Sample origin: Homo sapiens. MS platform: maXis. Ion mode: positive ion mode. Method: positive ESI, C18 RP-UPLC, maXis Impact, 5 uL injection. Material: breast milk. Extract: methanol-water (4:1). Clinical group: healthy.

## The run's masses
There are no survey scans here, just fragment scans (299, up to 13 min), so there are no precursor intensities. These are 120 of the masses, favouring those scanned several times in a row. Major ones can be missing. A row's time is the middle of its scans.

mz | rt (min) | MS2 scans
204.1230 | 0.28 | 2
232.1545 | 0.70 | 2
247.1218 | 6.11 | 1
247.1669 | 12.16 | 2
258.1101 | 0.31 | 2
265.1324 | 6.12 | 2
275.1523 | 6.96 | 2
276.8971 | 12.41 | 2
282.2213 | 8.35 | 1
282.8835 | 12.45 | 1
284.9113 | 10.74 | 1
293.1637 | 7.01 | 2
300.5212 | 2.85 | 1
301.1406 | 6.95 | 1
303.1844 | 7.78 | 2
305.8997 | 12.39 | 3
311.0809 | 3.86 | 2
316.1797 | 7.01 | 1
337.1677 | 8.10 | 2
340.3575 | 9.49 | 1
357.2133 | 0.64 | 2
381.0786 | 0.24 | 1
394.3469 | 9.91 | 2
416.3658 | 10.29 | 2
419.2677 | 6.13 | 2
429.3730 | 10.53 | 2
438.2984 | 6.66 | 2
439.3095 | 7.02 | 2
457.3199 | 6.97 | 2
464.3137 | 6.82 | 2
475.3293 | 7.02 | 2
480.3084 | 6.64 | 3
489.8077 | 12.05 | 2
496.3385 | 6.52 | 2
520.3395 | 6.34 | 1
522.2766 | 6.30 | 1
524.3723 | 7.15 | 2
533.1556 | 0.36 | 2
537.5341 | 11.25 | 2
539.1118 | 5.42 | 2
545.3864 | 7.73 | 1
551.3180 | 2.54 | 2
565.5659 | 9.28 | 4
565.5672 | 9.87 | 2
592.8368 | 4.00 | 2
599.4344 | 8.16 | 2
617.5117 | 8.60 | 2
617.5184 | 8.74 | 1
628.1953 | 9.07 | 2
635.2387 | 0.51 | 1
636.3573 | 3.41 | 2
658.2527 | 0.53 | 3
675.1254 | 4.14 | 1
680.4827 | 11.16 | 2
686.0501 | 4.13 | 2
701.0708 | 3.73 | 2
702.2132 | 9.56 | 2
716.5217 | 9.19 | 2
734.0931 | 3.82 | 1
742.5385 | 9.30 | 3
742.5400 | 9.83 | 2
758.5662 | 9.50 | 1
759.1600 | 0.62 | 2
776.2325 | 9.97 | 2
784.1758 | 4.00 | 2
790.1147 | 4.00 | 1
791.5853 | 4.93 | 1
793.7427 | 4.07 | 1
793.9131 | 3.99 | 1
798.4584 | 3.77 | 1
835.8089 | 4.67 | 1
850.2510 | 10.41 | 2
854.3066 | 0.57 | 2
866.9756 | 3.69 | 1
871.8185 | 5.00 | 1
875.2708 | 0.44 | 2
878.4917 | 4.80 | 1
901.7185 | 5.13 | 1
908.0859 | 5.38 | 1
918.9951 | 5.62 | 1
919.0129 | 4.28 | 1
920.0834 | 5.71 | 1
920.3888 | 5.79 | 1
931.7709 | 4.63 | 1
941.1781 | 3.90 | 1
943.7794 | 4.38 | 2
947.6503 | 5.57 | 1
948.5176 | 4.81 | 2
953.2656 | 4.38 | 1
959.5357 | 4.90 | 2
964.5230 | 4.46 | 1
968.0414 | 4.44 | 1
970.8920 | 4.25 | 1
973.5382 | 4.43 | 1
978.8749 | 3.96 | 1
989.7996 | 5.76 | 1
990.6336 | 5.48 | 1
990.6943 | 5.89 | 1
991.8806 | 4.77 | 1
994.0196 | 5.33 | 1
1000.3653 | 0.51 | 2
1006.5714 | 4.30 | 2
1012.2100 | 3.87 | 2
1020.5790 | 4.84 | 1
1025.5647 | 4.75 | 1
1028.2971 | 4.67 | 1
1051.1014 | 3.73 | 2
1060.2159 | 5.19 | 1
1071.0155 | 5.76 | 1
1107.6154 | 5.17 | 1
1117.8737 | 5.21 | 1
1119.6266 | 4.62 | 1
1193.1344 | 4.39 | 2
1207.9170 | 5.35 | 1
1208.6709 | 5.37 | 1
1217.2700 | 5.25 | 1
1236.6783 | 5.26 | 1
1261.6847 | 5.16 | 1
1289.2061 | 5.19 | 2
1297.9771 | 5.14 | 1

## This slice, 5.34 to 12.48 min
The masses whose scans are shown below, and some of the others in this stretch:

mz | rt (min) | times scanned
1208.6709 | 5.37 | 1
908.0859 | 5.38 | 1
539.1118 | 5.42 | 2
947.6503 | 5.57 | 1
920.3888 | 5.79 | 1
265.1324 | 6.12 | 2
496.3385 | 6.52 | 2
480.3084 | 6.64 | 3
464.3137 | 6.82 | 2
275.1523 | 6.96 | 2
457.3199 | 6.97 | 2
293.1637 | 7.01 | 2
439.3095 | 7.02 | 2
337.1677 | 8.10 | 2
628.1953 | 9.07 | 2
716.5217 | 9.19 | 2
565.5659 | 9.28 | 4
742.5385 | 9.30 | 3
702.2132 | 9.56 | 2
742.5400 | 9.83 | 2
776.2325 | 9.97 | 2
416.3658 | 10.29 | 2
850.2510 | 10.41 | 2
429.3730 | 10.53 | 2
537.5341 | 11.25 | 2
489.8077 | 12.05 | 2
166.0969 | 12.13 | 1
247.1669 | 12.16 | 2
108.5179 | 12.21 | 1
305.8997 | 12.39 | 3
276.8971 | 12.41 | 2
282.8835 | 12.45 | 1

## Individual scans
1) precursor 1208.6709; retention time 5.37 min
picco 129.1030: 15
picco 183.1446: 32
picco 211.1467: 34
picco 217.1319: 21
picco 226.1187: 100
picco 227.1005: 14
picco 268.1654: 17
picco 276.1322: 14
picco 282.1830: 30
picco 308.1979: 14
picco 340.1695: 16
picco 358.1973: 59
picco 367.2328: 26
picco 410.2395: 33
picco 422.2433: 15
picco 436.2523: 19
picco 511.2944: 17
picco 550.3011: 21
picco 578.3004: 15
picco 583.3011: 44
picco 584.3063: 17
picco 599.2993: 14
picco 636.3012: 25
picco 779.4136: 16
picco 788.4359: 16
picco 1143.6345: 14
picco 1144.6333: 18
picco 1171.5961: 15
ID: By mass alone: 129.1030 C6H13N2O+.

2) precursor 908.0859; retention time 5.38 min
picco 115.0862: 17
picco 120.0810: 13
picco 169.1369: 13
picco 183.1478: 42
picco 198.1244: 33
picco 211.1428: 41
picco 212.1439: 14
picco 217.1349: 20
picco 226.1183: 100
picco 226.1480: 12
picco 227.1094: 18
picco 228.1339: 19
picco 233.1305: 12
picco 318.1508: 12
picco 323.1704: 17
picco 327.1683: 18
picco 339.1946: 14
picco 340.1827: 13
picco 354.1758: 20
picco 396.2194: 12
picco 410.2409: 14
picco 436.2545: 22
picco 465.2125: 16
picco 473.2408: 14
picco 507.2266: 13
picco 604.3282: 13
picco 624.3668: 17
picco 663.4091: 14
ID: By mass alone: 120.0810 C8H10N+, 115.0862 C5H11N2O+.

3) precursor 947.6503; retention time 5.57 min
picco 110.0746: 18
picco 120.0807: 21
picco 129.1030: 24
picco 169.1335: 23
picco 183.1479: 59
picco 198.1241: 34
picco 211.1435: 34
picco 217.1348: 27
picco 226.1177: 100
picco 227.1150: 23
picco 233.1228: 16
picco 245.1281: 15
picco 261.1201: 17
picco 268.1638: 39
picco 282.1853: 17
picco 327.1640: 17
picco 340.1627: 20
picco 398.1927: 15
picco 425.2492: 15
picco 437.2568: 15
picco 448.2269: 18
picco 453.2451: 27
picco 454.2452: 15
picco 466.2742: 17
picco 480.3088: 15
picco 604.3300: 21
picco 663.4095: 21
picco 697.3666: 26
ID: By mass alone: 129.1030 C6H13N2O+, 120.0807 C8H10N+. Possible markers: 120.0807 (phenylalanine immonium).

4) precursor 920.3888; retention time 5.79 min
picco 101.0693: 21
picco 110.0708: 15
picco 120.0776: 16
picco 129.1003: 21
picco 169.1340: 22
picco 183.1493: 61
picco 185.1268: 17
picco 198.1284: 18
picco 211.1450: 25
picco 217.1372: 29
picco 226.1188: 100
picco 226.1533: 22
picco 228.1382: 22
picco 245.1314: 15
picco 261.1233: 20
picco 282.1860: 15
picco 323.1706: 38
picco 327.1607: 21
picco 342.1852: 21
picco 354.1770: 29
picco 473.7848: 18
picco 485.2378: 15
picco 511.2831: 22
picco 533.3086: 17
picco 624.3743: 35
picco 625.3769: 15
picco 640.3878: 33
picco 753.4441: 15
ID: By mass alone: 169.1340 C9H17N2O+, 110.0708 C5H8N3+. Possible markers: 110.0708 (histidine immonium).

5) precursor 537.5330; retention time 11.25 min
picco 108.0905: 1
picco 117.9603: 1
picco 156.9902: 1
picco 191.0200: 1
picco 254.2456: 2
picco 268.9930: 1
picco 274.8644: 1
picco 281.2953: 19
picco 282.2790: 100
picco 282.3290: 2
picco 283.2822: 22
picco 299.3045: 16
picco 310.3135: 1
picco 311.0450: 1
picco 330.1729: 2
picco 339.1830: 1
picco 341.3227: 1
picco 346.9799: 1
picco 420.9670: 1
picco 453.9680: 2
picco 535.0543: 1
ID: [M+H]+ of C34H68N2O2; a weak lead is N-[2-(hexadecanoylamino)ethyl]hexadecanamide, CCCCCCCCCCCCCCCC(=O)NCCNC(=O)CCCCCCCCCCCCCCC or something close to it. A better scan would help confirm this.
Peaks:
  299.3045 = C18H39N2O+
  282.2790 = C18H36NO+
  281.2953 = C18H37N2+

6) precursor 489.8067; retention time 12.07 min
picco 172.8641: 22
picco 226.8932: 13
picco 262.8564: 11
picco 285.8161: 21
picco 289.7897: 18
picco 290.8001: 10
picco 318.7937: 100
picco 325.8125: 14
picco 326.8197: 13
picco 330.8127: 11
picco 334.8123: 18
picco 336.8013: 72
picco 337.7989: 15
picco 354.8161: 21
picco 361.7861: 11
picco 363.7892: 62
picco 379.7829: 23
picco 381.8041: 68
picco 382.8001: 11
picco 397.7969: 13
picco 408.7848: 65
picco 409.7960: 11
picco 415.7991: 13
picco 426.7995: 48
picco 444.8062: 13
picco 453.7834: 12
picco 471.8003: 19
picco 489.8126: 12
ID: Likely inorganic or metal-containing ion.

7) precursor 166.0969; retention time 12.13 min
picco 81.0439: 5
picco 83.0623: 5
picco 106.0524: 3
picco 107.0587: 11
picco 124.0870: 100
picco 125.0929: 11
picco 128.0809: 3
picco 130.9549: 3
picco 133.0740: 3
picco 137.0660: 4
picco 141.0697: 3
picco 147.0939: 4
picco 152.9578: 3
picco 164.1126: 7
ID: Likely formula C8H11N3O ([M+H]+, ion C8H12N3O+). A better scan would help confirm this.
Candidates for C8H11N3O [M+H]+, with the chance of each:
  N-(4,6-dimethylpyrimidin-2-yl)acetamide, CC(=O)Nc1nc(C)cc(C)n1 (17%)
  not listed (83%)
Peaks:
  124.0870 = C6H10N3+
  81.0439 = C4H5N2+

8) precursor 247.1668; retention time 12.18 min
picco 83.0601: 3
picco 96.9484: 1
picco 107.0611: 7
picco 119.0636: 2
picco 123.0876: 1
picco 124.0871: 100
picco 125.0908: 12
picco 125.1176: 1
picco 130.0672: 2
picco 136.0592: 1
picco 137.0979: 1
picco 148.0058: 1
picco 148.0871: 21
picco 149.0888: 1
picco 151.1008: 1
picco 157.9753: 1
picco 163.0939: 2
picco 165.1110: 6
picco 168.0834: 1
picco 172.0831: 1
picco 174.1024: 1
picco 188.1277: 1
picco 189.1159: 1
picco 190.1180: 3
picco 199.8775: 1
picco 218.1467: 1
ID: The ion is C12H19N6+. A better scan would help confirm this.
Peaks:
  148.0871 = C8H10N3+
  124.0871 = C6H10N3+
  107.0611 = C6H7N2+

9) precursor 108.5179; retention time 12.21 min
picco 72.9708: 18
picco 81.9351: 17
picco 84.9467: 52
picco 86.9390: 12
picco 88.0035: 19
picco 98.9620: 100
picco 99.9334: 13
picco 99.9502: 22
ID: Likely inorganic or metal-containing ion.

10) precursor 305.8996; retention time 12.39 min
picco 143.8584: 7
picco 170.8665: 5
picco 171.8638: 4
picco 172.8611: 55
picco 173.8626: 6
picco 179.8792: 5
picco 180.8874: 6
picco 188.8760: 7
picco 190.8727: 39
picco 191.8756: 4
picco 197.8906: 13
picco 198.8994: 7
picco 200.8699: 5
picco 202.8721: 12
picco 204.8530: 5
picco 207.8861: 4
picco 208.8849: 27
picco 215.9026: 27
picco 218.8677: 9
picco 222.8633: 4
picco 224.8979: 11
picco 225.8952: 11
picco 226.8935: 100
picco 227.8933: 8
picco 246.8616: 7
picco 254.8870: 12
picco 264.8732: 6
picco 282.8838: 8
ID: Likely inorganic or metal-containing ion.

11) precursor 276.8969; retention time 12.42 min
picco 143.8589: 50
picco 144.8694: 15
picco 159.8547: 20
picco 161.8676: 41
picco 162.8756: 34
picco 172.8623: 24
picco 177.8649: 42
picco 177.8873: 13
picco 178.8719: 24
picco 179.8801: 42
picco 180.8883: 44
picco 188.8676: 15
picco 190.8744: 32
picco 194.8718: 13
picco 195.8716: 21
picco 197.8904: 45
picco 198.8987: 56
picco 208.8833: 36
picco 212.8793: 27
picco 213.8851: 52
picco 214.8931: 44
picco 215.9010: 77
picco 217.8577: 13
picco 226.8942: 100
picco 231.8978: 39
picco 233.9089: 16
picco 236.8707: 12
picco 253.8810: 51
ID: Likely inorganic or metal-containing ion.

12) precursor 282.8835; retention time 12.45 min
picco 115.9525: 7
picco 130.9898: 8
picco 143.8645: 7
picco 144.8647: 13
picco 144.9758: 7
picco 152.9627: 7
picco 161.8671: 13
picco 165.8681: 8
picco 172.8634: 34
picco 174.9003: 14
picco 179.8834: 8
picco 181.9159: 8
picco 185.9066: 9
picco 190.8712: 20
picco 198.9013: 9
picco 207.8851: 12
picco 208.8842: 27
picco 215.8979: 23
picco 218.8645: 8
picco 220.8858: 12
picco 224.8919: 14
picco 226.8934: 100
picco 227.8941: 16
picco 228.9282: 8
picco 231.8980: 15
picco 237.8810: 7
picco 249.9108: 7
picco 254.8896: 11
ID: Likely inorganic or metal-containing ion.

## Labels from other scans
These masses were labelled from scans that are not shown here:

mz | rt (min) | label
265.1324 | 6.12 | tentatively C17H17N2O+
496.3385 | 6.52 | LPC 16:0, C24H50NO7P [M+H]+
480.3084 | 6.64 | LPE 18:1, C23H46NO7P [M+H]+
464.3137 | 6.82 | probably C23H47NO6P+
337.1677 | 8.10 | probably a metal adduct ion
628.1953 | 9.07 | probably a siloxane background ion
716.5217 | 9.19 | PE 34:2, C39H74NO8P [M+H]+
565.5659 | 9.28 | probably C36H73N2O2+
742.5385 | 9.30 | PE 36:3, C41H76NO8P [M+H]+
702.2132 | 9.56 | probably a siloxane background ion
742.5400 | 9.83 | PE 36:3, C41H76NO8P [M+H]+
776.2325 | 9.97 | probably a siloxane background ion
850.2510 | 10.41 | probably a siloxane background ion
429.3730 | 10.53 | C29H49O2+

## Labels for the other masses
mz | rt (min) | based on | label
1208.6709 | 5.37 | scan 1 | unknown
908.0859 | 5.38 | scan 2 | unknown
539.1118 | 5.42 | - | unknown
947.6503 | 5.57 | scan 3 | unknown
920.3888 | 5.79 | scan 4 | unknown
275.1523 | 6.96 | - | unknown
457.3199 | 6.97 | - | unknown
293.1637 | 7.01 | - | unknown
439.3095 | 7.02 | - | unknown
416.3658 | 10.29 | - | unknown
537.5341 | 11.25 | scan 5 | tentatively N-[2-(hexadecanoylamino)ethyl]hexadecanamide or an isomer, C34H68N2O2 [M+H]+, usually a lab contaminant
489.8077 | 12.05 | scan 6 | probably an inorganic or metal-containing ion
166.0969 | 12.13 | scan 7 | probably C8H11N3O [M+H]+
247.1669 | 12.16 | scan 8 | probably C12H19N6+
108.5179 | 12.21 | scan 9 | probably an inorganic or metal-containing ion
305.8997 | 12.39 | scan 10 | probably an inorganic or metal-containing ion
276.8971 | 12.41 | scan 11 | probably an inorganic or metal-containing ion
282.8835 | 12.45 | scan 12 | probably an inorganic or metal-containing ion